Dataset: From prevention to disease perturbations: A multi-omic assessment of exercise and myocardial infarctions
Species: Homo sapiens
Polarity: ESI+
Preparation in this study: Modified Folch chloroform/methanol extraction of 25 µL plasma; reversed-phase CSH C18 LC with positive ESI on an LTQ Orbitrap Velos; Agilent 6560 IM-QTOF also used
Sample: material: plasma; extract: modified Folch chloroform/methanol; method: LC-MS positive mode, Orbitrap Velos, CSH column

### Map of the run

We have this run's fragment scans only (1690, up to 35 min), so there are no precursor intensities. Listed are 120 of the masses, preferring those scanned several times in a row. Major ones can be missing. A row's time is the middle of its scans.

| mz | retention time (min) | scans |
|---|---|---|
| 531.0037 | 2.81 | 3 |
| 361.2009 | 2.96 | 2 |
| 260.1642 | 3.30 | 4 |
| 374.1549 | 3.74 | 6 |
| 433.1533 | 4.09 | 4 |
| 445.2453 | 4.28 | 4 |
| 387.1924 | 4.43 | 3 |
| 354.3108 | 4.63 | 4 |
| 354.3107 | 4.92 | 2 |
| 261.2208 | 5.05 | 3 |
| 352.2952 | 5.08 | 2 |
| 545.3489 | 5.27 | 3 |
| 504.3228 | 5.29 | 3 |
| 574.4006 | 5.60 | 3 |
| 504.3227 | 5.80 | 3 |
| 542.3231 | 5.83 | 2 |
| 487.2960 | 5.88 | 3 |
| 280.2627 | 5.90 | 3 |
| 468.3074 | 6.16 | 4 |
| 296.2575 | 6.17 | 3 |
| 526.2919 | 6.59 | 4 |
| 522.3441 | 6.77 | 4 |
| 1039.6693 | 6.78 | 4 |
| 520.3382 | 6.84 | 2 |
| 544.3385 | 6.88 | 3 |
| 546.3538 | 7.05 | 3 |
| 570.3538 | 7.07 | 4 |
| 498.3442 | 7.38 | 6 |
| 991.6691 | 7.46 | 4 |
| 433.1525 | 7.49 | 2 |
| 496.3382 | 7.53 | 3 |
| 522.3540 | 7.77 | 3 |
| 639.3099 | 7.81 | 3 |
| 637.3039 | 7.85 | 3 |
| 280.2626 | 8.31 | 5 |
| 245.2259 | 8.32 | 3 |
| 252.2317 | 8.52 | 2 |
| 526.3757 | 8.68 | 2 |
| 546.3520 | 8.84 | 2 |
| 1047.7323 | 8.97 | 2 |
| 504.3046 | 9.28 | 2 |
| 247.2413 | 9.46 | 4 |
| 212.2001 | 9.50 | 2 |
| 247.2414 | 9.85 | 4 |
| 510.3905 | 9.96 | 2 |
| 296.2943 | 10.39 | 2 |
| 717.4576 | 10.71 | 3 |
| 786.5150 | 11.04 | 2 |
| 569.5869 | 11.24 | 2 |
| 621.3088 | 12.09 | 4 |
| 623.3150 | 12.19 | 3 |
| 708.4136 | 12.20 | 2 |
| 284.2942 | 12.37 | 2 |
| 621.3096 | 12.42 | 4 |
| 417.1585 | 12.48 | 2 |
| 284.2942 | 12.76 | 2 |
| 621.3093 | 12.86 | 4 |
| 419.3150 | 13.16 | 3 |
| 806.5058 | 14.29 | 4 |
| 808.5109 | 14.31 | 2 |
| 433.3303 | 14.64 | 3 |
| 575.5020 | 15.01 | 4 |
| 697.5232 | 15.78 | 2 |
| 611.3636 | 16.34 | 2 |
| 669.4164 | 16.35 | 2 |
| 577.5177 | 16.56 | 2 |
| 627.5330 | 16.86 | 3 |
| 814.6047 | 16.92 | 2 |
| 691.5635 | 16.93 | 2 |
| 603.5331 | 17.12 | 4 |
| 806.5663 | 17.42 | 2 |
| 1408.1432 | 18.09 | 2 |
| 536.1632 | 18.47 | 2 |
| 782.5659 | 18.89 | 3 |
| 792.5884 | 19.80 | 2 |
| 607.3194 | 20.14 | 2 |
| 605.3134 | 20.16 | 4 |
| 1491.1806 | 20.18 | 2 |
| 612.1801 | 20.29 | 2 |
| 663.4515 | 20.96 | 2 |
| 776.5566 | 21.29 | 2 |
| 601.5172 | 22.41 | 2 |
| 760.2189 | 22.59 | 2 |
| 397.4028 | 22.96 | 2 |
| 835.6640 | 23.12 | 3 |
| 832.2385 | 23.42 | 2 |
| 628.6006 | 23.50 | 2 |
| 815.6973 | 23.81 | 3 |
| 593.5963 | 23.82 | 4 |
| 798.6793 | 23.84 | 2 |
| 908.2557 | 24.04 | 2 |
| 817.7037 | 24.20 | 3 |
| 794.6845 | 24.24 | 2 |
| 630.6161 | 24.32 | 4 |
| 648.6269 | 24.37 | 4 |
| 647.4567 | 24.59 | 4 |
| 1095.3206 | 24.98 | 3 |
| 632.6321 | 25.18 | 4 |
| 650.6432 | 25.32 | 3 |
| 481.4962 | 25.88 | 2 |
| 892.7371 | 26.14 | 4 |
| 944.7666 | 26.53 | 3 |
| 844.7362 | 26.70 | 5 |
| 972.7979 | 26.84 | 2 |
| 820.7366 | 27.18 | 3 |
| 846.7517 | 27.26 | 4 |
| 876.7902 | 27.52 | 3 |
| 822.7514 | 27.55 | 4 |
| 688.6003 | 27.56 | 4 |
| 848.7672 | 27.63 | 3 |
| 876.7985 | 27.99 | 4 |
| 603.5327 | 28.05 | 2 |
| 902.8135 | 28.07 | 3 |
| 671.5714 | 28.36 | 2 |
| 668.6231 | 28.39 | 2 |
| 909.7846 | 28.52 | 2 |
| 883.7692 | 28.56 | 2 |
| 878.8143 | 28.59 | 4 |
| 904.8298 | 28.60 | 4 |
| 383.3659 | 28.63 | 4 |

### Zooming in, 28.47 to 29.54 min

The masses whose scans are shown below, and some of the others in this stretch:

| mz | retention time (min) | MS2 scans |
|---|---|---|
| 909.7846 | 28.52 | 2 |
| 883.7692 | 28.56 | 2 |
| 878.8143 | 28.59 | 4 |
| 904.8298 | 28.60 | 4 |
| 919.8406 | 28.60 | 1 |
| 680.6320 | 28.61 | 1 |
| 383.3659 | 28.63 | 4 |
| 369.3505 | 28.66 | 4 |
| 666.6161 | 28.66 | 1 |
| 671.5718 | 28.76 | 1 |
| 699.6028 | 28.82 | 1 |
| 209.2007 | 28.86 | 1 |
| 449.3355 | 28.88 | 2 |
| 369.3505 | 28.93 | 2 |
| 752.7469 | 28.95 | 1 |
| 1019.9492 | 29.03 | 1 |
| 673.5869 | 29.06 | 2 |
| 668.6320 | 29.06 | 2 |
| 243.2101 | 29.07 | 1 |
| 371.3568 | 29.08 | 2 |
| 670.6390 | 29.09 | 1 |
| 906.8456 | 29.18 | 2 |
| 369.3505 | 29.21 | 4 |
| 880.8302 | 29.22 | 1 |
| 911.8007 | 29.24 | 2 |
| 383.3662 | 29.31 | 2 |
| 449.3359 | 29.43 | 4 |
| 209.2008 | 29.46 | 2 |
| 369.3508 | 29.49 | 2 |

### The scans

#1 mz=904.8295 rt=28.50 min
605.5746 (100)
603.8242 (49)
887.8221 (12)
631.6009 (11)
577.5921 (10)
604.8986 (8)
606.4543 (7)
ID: Best ion formula, uncertain: C57H110NO6+. Confidence 0.85.
Fragment ions:
- 577.5921: C39H77O2+
- 631.6009: C42H79O3+

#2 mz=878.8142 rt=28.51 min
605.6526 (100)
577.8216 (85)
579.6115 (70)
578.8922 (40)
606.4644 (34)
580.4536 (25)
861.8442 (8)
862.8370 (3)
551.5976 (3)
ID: Best ion formula, uncertain: C55H108NO6+.

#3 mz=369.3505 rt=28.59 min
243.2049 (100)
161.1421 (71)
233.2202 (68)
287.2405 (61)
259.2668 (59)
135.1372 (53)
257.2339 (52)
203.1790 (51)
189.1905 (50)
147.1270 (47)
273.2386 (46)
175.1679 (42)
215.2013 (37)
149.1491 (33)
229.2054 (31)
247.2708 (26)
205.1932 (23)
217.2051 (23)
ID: Best ion formula, uncertain: C27H45+. A better scan would help confirm this. Much of the strong signal is not assigned to this ion.

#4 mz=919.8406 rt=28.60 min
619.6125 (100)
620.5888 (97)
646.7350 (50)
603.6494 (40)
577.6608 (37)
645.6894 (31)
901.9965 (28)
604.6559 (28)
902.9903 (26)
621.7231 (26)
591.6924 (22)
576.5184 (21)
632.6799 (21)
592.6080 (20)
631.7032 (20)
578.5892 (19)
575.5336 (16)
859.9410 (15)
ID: Best ion formula, uncertain: C57H111N2O6+. This ion alone may not settle the call.

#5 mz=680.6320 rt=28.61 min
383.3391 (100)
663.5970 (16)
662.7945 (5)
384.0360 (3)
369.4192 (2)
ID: Best ion formula, uncertain: C46H82NO2+. Much of the strong signal is not assigned to this ion.

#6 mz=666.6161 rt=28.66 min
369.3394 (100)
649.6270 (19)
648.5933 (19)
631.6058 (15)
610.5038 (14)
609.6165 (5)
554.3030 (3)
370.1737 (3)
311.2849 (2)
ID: Ion formula C45H80NO2+; adduct and structure open. A better scan would help confirm this. Confidence 0.97.
Fragment ions:
- 369.3394: C26H43N+•
- 631.6058: C45H77N+•

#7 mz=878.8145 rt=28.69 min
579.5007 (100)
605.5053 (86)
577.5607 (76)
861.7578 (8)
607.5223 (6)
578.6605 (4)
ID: Ion formula C55H108NO6+; adduct and structure open. A better scan would help confirm this.

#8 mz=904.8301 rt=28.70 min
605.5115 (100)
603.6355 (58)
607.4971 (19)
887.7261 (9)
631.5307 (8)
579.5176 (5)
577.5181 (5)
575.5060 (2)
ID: C57H110NO6+; most likely C57H106O6 as [M+NH4]+. No structure assigned. Confidence 0.71.
Fragment ions:
- 577.5181: C37H69O4+
- 605.5115: C38H69O5+

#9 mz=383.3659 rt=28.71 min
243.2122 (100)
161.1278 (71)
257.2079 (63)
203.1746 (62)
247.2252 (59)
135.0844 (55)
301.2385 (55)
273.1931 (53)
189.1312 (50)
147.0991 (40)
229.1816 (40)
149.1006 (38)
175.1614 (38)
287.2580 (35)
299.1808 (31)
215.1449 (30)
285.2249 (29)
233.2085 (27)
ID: Ion formula C28H47+; adduct and structure open. A better scan would help confirm this. Much of the strong signal is not assigned to this ion.

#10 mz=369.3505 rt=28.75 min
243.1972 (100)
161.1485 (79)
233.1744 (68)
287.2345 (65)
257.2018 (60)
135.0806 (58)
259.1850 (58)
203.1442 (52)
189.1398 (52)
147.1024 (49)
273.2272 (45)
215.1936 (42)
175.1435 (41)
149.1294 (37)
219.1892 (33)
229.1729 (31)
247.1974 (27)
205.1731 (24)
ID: Ion formula C27H45+; adduct and structure open. A better scan would help confirm this. Much of the strong signal is not assigned to this ion.

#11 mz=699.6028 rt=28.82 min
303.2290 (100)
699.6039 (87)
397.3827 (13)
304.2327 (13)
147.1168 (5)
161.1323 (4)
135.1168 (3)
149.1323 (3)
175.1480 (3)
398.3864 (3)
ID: [M+Na]+ of C47H80O2; probably SE 29:1/18:2, CCCCCC=CCC=CCCCCCCCC(=O)OC1CCC2(C)C(=CCC3C2CCC2(C)C(C(C)CCC(CC)C(C)C)CCC32)C1 or a near isomer. Confidence 0.79.
Fragment ions:
- 147.1168: C11H15+
- 161.1323: C12H17+
- 303.2290: C18H32NaO2+
- 397.3827: C29H49+
- 699.6039: C47H80NaO2+ precursor

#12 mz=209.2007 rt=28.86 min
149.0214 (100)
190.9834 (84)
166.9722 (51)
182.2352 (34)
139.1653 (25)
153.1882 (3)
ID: Ion formula C13H25N2+; adduct and structure open. A better scan would help confirm this. Much of the strong signal is not assigned to this ion.

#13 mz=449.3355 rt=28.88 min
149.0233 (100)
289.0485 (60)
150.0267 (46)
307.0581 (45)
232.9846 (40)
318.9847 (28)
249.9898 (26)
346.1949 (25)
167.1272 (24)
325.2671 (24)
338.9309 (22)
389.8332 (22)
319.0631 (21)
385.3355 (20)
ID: Best ion formula, uncertain: C26H45N2O4+. A better scan would help confirm this.

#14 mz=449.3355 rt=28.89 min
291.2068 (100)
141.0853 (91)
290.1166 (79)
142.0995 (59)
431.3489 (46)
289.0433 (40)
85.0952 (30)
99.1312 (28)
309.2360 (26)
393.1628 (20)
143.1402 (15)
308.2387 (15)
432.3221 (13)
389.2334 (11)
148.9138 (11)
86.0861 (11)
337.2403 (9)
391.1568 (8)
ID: Best ion formula, uncertain: C26H45N2O4+. A better scan would help confirm this. Much of the strong signal is not assigned to this ion.

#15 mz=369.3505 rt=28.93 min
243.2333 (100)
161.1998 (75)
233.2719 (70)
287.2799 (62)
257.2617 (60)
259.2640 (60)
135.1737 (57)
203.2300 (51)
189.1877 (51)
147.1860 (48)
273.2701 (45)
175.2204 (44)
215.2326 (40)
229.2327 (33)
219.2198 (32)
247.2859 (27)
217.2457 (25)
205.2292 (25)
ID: Best ion formula, uncertain: C27H45+. A better scan would help confirm this. Much of the strong signal is not assigned to this ion.

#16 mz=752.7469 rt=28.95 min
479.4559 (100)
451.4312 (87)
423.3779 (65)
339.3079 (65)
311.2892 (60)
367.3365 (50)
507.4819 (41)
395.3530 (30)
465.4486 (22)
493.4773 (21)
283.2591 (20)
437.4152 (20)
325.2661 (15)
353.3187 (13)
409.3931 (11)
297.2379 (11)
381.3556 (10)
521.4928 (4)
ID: Best ion formula, uncertain: C48H98NO4+. A better scan would help confirm this. Much of the strong signal is not assigned to this ion.

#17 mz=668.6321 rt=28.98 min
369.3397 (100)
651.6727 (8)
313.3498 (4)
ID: Best ion formula, uncertain: C45H82NO2+. Confidence 0.71.
Fragment ions:
- 369.3397: C26H43N+•

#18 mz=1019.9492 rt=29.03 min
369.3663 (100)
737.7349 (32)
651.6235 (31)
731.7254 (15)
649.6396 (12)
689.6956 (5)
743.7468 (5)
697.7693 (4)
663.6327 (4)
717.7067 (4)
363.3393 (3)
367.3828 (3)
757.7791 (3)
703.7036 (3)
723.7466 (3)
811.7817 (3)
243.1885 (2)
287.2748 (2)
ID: Best ion formula, uncertain: C72H123O2+. A better scan would help confirm this. Much of the strong signal is not assigned to this ion.

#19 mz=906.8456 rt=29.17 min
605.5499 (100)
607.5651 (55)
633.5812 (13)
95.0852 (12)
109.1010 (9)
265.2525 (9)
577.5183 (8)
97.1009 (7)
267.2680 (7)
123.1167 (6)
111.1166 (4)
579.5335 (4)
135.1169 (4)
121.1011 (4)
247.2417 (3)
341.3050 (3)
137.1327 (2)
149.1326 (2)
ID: Lipid: TG 54:1 (C57H108O6, [M+NH4]+). Only the total of carbons and double bonds is known.
Fragment ions:
- 95.0852: C7H11+
- 97.1009: C7H13+
- 109.1010: C8H13+
- 111.1166: C8H15+
- 123.1167: C9H15+
- 135.1169: C10H15+
- 265.2525: C18H33O+
- 267.2680: C18H35O+
- 577.5183: C37H69O4+
- 579.5335: C37H71O4+
- 605.5499: C39H73O4+
- 607.5651: C39H75O4+
- 633.5812: C41H77O4+

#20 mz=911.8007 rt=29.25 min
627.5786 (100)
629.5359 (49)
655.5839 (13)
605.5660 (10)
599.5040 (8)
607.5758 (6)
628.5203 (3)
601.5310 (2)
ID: Appears at about the same time as scan 19, and together they fit one molecule, C57H108O6, as [M+NH4]+ there and [M+Na]+ here. So this ion is probably C57H108NaO6+.

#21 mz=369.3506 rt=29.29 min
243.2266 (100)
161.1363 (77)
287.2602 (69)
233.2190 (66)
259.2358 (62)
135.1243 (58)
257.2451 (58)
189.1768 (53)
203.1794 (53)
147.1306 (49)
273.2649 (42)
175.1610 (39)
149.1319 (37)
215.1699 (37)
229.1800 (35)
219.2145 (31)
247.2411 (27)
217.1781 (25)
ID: Best ion formula, uncertain: C27H45+. A better scan would help confirm this. Much of the strong signal is not assigned to this ion.

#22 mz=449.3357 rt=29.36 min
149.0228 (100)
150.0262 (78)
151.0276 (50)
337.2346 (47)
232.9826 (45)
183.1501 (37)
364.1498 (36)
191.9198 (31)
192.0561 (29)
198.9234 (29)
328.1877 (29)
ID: Best ion formula, uncertain: C26H45N2O4+.

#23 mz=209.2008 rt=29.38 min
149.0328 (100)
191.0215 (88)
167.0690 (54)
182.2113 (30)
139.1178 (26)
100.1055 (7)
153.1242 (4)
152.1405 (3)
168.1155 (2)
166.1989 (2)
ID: Ion formula C13H25N2+; adduct and structure open. A better scan would help confirm this. Much of the strong signal is not assigned to this ion.

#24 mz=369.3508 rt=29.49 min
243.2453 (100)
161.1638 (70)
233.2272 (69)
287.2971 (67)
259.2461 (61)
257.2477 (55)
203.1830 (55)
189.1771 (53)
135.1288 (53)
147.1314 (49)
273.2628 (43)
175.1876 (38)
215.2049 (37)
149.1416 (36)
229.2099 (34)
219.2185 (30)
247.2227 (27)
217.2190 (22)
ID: Ion formula C27H45+; adduct and structure open. A better scan would help confirm this. Much of the strong signal is not assigned to this ion.

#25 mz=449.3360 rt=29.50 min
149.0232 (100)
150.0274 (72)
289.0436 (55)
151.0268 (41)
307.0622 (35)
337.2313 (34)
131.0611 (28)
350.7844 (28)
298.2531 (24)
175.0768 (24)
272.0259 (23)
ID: Best ion formula, uncertain: C26H45N2O4+.

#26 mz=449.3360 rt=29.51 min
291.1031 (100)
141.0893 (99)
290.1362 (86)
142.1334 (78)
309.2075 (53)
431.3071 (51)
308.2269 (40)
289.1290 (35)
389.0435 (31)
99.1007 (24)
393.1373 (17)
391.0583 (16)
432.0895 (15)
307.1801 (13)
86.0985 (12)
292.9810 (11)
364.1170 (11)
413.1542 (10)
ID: Best ion formula, uncertain: C26H45N2O4+. A better scan would help confirm this. Much of the strong signal is not assigned to this ion.

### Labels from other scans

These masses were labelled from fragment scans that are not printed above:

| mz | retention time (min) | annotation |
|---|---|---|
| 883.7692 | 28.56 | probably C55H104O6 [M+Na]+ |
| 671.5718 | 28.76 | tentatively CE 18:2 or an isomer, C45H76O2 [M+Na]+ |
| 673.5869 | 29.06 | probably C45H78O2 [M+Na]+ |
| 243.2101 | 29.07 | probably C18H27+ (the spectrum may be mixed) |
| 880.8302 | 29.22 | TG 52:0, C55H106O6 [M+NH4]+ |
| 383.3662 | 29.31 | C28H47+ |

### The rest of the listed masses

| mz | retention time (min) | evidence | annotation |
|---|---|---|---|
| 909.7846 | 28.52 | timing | probably [M+Na]+ of the molecule that gives 904.8298 (C57H106O6) |
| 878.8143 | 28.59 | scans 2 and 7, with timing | probably [M+NH4]+ of the molecule that gives 883.7692 (C55H104O6) |
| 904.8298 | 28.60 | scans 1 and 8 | probably C57H106O6 [M+NH4]+ |
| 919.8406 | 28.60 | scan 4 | tentatively C57H111N2O6+ |
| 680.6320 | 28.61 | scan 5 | tentatively C46H82NO2+ (the spectrum may be mixed) |
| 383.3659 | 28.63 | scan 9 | probably C28H47+ (the spectrum may be mixed) |
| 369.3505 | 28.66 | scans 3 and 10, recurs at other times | tentatively C27H45+ (the spectrum may be mixed) (perhaps background, or a peak's tail) |
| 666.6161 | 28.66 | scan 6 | probably C45H80NO2+ |
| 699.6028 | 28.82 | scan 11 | likely SE 29:1/18:2 or an isomer, C47H80O2 [M+Na]+ |
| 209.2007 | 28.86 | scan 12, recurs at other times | probably C13H25N2+ (the spectrum may be mixed) (perhaps background, or a peak's tail) |
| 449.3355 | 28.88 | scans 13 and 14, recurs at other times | tentatively C26H45N2O4+ (perhaps background, or a peak's tail) |
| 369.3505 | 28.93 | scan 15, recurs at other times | tentatively C27H45+ (the spectrum may be mixed) (perhaps background, or a peak's tail) |
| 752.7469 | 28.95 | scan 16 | tentatively C48H98NO4+ (the spectrum may be mixed) |
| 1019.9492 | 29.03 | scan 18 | tentatively C72H123O2+ (the spectrum may be mixed) |
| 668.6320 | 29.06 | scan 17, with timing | probably [M+NH4]+ of the molecule that gives 673.5869 (C45H78O2) |
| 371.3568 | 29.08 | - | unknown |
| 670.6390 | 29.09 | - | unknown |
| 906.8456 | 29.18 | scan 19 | TG 54:1, C57H108O6 [M+NH4]+ |
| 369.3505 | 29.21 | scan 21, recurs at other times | tentatively C27H45+ (the spectrum may be mixed) (perhaps background, or a peak's tail) |
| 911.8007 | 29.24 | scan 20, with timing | probably [M+Na]+ of the molecule that gives 906.8456 (TG 54:1) |
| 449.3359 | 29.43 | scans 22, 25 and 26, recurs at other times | tentatively C26H45N2O4+ (perhaps background, or a peak's tail) |
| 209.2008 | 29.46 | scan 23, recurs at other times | probably C13H25N2+ (the spectrum may be mixed) (perhaps background, or a peak's tail) |
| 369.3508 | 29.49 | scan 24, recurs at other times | probably C27H45+ (the spectrum may be mixed) (perhaps background, or a peak's tail) |

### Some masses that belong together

- At 28.56 min, 2 masses probably come from one molecule, C55H104O6: 883.7692 [M+Na]+ and 878.8143 [M+NH4]+.
- At 28.60 min, 2 masses probably come from one molecule, C57H106O6: 904.8298 [M+NH4]+ and 909.7846 [M+Na]+.
- At 29.06 min, 2 masses probably come from one molecule, C45H78O2: 673.5869 [M+Na]+ and 668.6320 [M+NH4]+.
- At 29.18 min, 2 masses probably come from one molecule, TG 54:1 (C57H108O6): 906.8456 [M+NH4]+ and 911.8007 [M+Na]+.